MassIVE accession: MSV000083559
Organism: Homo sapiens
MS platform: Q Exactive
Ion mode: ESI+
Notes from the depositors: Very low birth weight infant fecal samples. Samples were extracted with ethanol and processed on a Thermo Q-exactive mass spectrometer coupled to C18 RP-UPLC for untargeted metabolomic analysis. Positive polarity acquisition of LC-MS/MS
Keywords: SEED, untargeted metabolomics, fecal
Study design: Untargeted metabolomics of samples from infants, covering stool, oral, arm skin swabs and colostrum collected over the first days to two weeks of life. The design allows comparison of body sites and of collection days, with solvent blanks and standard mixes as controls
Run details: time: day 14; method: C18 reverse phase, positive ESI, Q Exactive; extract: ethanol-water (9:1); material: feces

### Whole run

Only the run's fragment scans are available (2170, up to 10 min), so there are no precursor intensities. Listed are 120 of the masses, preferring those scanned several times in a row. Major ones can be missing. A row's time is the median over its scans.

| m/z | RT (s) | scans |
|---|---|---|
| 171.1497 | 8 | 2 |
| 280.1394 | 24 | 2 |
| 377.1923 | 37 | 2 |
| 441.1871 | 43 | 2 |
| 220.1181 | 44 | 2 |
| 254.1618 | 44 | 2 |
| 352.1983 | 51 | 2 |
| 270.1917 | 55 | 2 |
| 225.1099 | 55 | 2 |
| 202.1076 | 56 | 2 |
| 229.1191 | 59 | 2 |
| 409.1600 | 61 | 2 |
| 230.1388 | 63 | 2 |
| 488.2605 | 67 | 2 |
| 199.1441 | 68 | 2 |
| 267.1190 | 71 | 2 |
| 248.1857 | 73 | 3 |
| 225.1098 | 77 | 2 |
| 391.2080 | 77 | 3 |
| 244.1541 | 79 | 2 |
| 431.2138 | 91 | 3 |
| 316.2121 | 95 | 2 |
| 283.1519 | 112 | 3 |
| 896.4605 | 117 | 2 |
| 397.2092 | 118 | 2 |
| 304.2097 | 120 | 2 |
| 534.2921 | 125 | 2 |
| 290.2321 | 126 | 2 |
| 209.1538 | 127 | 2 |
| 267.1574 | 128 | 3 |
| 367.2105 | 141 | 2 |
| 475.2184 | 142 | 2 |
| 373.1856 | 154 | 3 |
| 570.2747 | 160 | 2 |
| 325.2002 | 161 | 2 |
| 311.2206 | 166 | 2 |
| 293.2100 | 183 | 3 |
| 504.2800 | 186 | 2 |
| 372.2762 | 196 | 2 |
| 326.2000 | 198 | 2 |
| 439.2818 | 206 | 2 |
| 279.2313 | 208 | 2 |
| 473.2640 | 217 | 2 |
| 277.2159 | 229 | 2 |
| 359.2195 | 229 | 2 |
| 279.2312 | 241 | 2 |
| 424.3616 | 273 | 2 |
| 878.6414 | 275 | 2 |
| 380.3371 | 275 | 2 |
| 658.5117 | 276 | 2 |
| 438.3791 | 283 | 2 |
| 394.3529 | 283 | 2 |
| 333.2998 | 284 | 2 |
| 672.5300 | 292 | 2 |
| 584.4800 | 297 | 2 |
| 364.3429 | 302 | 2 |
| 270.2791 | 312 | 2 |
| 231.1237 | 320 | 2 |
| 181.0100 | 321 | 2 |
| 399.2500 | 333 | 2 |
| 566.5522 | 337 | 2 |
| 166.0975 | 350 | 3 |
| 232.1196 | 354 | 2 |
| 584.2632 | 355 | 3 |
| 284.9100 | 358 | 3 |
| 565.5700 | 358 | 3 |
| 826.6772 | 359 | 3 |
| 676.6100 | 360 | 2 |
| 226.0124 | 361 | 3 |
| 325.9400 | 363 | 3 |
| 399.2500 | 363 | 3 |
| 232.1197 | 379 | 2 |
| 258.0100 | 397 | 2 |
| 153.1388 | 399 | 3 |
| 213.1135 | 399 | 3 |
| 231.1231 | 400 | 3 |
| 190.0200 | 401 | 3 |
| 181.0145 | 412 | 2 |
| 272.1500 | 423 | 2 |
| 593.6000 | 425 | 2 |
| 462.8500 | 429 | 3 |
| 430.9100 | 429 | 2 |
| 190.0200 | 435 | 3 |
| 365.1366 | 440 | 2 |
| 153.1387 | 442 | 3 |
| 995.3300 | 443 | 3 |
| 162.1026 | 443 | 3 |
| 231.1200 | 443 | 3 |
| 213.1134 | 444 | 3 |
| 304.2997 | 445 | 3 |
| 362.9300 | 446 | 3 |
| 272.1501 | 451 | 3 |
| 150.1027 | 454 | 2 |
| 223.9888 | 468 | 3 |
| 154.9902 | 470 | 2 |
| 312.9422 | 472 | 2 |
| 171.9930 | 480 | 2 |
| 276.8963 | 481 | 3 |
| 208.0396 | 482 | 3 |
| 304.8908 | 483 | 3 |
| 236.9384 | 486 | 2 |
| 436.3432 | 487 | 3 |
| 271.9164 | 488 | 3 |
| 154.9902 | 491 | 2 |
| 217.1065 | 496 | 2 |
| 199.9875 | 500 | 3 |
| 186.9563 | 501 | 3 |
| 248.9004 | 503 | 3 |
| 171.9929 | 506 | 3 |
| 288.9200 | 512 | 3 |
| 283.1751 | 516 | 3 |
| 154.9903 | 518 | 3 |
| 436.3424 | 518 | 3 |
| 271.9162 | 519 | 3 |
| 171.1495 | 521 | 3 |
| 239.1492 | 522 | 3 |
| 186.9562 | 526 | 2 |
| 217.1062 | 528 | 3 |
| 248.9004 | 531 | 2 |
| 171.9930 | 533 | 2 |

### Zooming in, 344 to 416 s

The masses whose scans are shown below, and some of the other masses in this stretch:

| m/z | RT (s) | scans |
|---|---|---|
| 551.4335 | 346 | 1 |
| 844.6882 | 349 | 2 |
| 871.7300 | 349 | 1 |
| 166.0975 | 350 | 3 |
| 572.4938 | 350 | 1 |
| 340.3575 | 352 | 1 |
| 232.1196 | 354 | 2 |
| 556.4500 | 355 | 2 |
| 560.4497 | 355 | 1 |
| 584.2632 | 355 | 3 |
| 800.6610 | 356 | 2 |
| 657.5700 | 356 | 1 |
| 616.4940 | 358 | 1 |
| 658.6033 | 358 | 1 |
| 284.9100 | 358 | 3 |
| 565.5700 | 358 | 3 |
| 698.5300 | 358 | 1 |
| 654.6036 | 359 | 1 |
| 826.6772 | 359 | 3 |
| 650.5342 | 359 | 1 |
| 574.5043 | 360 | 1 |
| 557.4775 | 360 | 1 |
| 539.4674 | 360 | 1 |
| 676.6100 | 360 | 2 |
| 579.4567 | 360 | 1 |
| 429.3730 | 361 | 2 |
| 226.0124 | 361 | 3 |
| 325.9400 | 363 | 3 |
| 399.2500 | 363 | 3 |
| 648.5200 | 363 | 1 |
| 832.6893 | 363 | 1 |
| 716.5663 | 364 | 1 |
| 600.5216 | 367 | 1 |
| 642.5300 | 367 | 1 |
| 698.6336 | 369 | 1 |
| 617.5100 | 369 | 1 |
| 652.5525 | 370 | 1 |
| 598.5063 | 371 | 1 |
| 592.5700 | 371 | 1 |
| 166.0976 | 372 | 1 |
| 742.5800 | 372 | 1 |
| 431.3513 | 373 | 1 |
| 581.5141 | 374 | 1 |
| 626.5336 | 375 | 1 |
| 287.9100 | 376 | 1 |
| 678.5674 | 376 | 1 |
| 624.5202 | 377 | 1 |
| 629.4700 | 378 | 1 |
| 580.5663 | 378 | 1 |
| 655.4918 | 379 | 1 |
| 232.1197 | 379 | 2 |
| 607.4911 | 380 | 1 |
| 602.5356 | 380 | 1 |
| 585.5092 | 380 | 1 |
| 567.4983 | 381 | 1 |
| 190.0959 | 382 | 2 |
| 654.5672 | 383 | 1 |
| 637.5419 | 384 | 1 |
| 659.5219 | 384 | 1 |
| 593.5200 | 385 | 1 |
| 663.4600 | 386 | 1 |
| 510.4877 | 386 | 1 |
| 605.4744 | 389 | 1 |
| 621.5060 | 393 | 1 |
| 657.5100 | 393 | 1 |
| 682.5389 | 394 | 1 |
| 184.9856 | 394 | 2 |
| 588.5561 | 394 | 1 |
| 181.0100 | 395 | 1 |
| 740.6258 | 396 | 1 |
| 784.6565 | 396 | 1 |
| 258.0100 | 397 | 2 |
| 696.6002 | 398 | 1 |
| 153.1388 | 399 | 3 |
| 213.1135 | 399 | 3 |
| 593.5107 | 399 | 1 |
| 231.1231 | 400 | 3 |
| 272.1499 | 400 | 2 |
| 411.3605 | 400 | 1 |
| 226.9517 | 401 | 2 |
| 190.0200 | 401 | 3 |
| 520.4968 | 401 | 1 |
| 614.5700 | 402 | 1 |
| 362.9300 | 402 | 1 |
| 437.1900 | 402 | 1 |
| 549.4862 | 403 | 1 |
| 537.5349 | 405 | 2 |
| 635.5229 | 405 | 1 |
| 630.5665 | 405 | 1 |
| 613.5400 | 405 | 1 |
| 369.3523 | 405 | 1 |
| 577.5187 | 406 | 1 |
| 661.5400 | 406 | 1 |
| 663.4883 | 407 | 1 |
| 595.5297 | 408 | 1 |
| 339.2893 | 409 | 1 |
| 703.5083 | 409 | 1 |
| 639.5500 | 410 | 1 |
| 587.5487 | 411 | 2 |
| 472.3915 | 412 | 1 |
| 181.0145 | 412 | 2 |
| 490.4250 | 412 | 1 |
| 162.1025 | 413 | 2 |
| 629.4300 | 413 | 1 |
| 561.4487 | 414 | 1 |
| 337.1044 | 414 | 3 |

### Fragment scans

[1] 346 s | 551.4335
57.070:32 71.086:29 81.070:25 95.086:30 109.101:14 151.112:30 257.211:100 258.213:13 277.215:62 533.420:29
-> Best ion formula, uncertain: C33H59O6+. This ion alone may not settle the call. Confidence 0.53.

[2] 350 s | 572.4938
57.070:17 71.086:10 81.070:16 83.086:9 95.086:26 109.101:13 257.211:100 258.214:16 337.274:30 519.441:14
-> Low-mass fragments fit 109.101 C8H13+, 95.086 C7H11+, 81.070 C6H9+, 71.086 C5H11+, 57.070 C4H9+.

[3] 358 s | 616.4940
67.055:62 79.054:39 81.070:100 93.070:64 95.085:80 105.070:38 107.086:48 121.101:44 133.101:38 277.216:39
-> Ion C38H66NO5+, likely [M+NH4]+ of C38H62O5; structure open. Confidence 0.72.

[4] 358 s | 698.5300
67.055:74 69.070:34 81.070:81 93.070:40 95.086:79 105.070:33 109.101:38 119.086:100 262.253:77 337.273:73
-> Best ion formula, uncertain: C43H72NO6+. Confidence 0.66.

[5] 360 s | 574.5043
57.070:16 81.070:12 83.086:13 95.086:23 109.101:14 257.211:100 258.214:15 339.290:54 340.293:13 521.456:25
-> Candidate ion formulas, none certain: C33H68NO6+ 0.46. Low-mass fragments fit 109.101 C8H13+, 95.086 C7H11+, 83.086 C6H11+, 81.070 C6H9+, 57.070 C4H9+.

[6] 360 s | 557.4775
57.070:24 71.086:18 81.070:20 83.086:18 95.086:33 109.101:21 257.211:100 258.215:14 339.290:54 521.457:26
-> Best ion formula, uncertain: C33H65O6+. Confidence 0.55.

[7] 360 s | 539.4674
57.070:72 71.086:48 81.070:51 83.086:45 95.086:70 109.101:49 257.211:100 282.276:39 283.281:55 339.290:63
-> Fragments: 339.290 C21H39O3+, 257.211 C15H29O3+, 95.086 C7H11+, 57.070 C4H9+. Best ion formula, uncertain: C33H63O5+.

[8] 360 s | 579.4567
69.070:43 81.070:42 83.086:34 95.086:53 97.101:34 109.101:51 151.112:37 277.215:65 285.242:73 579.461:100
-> Low-mass fragments fit 151.112 C10H15O+, 109.101 C8H13+, 95.086 C7H11+, 81.070 C6H9+, 69.070 C5H9+.

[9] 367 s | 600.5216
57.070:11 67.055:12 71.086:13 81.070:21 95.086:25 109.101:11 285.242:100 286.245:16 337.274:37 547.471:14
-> Candidate ion formulas, none certain: C35H70NO6+ 0.41. Low-mass fragments fit 109.101 C8H13+, 95.086 C7H11+, 81.070 C6H9+, 71.086 C5H11+, 67.055 C5H7+.

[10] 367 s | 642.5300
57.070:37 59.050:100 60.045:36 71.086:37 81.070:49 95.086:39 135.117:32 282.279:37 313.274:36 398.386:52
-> Best ion formula, uncertain: C37H72NO7+. This scan alone may not settle the call. Confidence 0.70.

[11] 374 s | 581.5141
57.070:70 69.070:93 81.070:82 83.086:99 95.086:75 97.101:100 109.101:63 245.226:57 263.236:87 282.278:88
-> Best ion formula, uncertain: C36H69O5+. Confidence 0.72.
Structure candidates for C36H68O5 [M+H]+, most likely first: 0.16 12-(12-hydroxyoctadecanoyloxy)octadec-9-enoic acid, CCCCCCC(O)CCCCCCCCCCC(=O)OC(CC=CCCCCCCCC(=O)O)CCCCCC | 0.07 [(Z,12R)-12-hydroxyoctadec-9-enoyl] 12-hydroxyoctadecanoate, CCCCCCC(O)CC=CCCCCCCCC(=O)OC(=O)CCCCCCCCCCC(O)CCCCCC | 0.77 other

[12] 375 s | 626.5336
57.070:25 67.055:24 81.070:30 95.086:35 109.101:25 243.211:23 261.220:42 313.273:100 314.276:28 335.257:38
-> Best ion formula, uncertain: C37H72NO6+.

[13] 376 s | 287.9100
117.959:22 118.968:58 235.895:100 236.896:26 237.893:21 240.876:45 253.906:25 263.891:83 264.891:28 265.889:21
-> Reads as inorganic or metal-containing ion. Confidence 0.80.

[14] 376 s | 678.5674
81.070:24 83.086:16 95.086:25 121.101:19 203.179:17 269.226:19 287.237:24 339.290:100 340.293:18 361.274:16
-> Fragment formulas: 339.290 C21H39O3+, 95.086 C7H11+. Best ion formula, uncertain: C41H76NO6+.

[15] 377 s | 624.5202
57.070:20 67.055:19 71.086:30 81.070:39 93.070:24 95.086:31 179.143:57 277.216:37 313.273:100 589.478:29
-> Best ion formula, uncertain: C37H70NO6+.

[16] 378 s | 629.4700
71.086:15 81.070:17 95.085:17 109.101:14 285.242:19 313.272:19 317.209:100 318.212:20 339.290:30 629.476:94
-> Low-mass fragments fit 109.101 C8H13+, 95.085 C7H11+, 81.070 C6H9+, 71.086 C5H11+.

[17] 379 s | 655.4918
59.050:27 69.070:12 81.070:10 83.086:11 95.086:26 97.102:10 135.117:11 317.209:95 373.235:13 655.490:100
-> Best ion formula, uncertain: C39H68NaO6+.

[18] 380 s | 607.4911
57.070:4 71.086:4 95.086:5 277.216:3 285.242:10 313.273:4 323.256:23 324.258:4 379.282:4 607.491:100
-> Best ion formula, uncertain: C37H67O6+. This scan alone may not settle the call. Confidence 0.80.

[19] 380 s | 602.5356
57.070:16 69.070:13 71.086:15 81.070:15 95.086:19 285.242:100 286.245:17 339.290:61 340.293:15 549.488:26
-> Candidate ion formulas, none certain: C35H72NO6+ 0.37. Low-mass fragments fit 95.086 C7H11+, 81.070 C6H9+, 71.086 C5H11+, 69.070 C5H9+, 57.070 C4H9+.

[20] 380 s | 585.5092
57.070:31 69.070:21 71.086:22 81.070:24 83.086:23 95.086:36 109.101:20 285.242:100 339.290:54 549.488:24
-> Fragment formulas: 339.290 C21H39O3+, 285.242 C17H33O3+, 95.086 C7H11+, 57.070 C4H9+. Best ion formula, uncertain: C35H69O6+.

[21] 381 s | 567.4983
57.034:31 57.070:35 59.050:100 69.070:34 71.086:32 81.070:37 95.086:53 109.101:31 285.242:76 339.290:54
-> Fragments: 339.290 C21H39O3+, 285.242 C17H33O3+, 59.050 C3H7O+. Ion C35H67O5+, likely [M+H]+ of C35H66O5; structure open. Confidence 0.81.

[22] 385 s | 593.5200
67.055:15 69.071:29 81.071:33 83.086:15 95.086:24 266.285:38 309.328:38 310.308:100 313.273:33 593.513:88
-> Low-mass fragments fit 95.086 C7H11+, 83.086 C6H11+, 81.071 C6H9+, 69.071 C5H9+, 67.055 C5H7+.

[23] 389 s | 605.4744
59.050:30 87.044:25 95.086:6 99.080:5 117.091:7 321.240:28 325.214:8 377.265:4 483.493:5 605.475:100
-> Candidate ion formulas, none certain: C32H65N2O8+ 0.26. Low-mass fragments fit 95.086 C7H11+, 87.044 C4H7O2+, 59.050 C3H7O+.

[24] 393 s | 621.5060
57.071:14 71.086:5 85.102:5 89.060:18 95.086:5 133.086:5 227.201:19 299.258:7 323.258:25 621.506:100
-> Low-mass fragments fit 95.086 C7H11+, 89.060 C4H9O2+, 85.102 C6H13+, 71.086 C5H11+, 57.071 C4H9+. Possible markers: 89.060 (polyethylene glycol unit).

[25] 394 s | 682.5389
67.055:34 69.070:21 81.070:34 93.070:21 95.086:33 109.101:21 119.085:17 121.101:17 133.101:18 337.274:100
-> Ion C43H72NO5+, likely [M+NH4]+ of C43H68O5; structure open. Confidence 0.98. Class: Glycerolipids.

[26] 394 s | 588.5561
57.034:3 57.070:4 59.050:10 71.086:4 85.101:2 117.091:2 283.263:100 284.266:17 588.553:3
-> Assigned ions: 283.263 C18H35O2+, 59.050 C3H7O+. Tentatively 2-[2-(2-tridecoxyethoxy)ethoxy]ethyl hexadecanoate, CCCCCCCCCCCCCCCC(=O)OCCOCCOCCOCCCCCCCCCCCCC or a related isomer (C35H70O5, [M+NH4]+). Confidence 0.51.

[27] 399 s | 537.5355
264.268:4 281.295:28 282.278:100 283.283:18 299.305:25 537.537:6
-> Tentatively N-[2-(hexadecanoylamino)ethyl]hexadecanamide, CCCCCCCCCCCCCCCC(=O)NCCNC(=O)CCCCCCCCCCCCCCC or a related isomer (C34H68N2O2, [M+H]+). Confidence 0.68.

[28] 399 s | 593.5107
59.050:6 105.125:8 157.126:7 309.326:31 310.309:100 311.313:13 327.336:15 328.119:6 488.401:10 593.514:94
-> Appears at about the same time as scan 26, and the two masses fit one molecule, C35H70O5, as [M+NH4]+ there and [M+Na]+ here. The ion is then C35H70NaO5+.

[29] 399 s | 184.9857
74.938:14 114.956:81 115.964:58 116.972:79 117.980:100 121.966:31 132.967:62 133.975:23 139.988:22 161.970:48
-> Reads as inorganic or metal-containing ion. Confidence 0.80.

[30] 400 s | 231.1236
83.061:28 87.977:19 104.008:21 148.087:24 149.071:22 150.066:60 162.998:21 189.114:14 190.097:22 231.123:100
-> Best ion formula, uncertain: C12H15N4O+. This scan alone may not settle the call. Confidence 0.89.

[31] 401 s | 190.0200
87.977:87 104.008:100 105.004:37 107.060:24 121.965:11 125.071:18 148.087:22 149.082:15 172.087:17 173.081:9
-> Not annotated.

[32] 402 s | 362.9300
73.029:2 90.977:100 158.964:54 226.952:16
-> Reads as salt cluster ion. Confidence 0.97.

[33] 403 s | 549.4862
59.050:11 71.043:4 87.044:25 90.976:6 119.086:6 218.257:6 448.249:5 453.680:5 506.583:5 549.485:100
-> Candidate ion formulas, none certain: C35H65O4+ 0.32. Low-mass fragments fit 119.086 C9H11+, 87.044 C4H7O2+, 59.050 C3H7O+.

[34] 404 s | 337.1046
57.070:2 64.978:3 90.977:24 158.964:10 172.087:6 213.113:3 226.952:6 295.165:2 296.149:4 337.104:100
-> The ion is C18H18NaO5+. This ion alone may not settle the call.

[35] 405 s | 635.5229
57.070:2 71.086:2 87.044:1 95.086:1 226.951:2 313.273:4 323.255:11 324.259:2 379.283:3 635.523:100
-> Best ion formula, uncertain: C37H72NaO6+.

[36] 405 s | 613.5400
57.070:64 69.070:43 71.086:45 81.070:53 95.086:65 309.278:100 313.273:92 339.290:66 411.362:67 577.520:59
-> The ion is C37H73O6+. This ion alone may not settle the call. Confidence 0.92.

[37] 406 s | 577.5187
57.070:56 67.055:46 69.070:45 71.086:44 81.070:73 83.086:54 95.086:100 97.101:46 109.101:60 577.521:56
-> Assigned ions: 109.101 C8H13+, 95.086 C7H11+, 81.070 C6H9+, 57.070 C4H9+. The ion is C37H69O4+. Confidence 1.00. Class: Glycerolipids.

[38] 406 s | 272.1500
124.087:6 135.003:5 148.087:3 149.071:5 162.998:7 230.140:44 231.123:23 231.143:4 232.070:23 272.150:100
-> Best ion formula, uncertain: C14H18N5O+. This ion alone may not settle the call. Confidence 0.81.

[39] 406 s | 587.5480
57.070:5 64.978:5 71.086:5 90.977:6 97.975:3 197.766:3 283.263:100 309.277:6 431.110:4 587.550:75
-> Best ion formula, uncertain: C36H72N2NaO2+. This ion alone may not settle the call. Confidence 0.65.

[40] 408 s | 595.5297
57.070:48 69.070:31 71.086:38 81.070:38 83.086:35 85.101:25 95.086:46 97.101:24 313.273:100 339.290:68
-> Ion C37H71O5+, likely [M+H]+ of C37H70O5; structure open. Confidence 0.99. Class: Glycerolipids.

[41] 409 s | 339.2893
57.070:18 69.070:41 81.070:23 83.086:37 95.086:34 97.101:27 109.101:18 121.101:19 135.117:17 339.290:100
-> The ion is C21H39O3+. Confidence 1.00. Class: Glycerolipids.

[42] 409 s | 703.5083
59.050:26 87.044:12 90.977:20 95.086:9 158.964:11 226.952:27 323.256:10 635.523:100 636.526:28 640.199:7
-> Low-mass fragments fit 95.086 C7H11+, 87.044 C4H7O2+, 59.050 C3H7O+.

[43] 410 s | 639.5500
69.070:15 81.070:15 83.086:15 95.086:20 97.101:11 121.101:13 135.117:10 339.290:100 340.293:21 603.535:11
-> Low-mass fragments fit 121.101 C9H13+, 95.086 C7H11+, 83.086 C6H11+, 81.070 C6H9+, 69.070 C5H9+.

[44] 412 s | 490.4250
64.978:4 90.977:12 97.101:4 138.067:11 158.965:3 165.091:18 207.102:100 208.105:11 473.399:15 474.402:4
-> Tentative: alpha-TOCHOPHERYL ACETATE (C31H52O3, [M+NH4]+), CC(=O)Oc1c(C)c(C)c2c(c1C)CCC(C)(CCCC(C)CCCC(C)CCCC(C)C)O2, or a close isomer. Branching and double-bond position are not determined by this spectrum.

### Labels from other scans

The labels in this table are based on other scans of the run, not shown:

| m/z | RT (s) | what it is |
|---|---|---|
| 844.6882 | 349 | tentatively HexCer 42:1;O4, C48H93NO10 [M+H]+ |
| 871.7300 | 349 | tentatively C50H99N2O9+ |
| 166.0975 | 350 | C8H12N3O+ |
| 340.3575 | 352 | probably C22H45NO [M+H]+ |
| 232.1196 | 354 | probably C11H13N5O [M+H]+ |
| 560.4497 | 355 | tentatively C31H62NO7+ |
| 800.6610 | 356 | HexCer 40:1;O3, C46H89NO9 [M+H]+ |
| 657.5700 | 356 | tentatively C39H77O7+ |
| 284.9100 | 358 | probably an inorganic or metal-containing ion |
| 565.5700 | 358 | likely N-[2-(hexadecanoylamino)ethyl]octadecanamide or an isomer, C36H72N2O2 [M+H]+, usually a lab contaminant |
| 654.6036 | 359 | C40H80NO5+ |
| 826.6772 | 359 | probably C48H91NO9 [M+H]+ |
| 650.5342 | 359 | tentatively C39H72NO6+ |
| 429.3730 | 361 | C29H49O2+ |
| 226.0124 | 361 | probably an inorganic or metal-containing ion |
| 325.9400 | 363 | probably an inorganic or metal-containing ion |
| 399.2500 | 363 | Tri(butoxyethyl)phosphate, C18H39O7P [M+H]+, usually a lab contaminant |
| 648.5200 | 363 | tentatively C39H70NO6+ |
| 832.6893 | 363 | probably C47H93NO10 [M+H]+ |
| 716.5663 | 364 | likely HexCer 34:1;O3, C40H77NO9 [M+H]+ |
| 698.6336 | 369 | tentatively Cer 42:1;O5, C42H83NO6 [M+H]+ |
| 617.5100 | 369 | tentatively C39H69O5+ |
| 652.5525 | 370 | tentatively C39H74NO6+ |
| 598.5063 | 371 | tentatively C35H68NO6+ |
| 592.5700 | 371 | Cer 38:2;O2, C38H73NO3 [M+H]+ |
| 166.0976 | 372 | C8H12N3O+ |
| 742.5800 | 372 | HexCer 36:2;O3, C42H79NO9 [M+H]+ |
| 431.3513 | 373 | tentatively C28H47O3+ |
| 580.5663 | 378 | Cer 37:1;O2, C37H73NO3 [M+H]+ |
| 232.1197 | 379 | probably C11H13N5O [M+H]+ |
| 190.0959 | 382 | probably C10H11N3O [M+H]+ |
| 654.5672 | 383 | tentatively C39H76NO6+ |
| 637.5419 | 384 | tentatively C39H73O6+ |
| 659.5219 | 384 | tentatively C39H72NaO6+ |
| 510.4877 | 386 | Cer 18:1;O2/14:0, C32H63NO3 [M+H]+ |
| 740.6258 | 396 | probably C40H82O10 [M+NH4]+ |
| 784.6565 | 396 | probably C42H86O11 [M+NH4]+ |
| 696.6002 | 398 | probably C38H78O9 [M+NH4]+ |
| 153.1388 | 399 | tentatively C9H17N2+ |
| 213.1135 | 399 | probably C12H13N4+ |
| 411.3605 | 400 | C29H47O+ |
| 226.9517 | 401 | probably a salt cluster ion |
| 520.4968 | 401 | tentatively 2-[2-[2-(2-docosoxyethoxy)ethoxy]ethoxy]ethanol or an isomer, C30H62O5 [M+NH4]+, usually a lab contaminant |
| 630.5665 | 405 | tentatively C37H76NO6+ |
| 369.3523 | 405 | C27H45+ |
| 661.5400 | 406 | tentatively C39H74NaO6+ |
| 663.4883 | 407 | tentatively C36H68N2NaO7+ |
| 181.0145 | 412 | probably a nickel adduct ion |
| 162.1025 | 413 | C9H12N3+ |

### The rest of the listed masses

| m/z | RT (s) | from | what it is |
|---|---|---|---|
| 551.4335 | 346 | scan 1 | tentatively C33H59O6+ |
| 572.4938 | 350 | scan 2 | not assigned |
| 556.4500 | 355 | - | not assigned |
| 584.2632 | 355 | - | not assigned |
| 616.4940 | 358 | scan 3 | probably C38H62O5 [M+NH4]+ |
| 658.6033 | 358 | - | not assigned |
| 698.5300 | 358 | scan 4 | tentatively C43H72NO6+ |
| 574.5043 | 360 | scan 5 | not assigned |
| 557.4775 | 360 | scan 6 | tentatively C33H65O6+ |
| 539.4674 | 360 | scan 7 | tentatively C33H63O5+ |
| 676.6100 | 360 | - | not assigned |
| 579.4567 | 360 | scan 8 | not assigned |
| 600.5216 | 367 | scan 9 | not assigned |
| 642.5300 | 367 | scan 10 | tentatively C37H72NO7+ |
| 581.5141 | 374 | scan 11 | tentatively C36H69O5+ |
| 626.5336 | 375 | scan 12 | tentatively C37H72NO6+ |
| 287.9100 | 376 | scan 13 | probably an inorganic or metal-containing ion |
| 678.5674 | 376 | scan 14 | tentatively C41H76NO6+ |
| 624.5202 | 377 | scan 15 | tentatively C37H70NO6+ |
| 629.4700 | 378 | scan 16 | not assigned |
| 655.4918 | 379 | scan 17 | tentatively C39H68NaO6+ |
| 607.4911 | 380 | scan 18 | tentatively C37H67O6+ |
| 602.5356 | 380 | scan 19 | not assigned |
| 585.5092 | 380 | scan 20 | tentatively C35H69O6+ |
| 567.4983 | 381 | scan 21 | probably C35H66O5 [M+H]+ |
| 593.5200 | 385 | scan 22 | not assigned |
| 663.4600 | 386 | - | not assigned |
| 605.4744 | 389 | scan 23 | not assigned |
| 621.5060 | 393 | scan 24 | not assigned |
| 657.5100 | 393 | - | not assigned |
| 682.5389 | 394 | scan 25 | probably C43H68O5 [M+NH4]+ |
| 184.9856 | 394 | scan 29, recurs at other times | probably an inorganic or metal-containing ion (perhaps background, or a peak's tail) |
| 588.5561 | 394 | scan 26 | tentatively 2-[2-(2-tridecoxyethoxy)ethoxy]ethyl hexadecanoate or an isomer, C35H70O5 [M+NH4]+, usually a lab contaminant |
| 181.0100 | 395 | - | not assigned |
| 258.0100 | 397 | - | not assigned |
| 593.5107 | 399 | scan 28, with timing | probably [M+Na]+ of the molecule that gives 588.5561 (C35H70O5), usually a lab contaminant |
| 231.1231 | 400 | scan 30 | tentatively C12H15N4O+ |
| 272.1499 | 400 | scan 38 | tentatively C14H18N5O+ |
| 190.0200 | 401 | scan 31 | not assigned |
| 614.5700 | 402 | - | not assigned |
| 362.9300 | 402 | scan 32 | probably a salt cluster ion |
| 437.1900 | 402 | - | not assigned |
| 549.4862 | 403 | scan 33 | not assigned |
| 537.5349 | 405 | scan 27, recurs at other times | tentatively N-[2-(hexadecanoylamino)ethyl]hexadecanamide or an isomer, C34H68N2O2 [M+H]+, usually a lab contaminant (perhaps background, or a peak's tail) |
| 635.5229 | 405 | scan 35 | tentatively C37H72NaO6+ |
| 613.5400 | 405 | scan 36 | probably C37H73O6+ |
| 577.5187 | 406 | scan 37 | C37H69O4+ |
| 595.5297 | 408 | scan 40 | probably C37H70O5 [M+H]+ |
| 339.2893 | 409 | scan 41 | C21H39O3+ |
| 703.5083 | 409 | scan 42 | not assigned |
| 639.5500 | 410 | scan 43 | not assigned |
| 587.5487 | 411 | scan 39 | tentatively C36H72N2NaO2+ |
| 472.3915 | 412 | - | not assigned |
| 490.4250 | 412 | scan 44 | tentatively alpha-TOCHOPHERYL ACETATE or an isomer, C31H52O3 [M+NH4]+ |
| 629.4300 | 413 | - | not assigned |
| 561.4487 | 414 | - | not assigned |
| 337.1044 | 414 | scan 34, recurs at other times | probably C18H18NaO5+ (perhaps background, or a peak's tail) |

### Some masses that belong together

- At 394 s, 2 masses probably come from one molecule, tentatively 2-[2-(2-tridecoxyethoxy)ethoxy]ethyl hexadecanoate or an isomer (C35H70O5), usually a lab contaminant: 588.5561 [M+NH4]+ and 593.5107 [M+Na]+.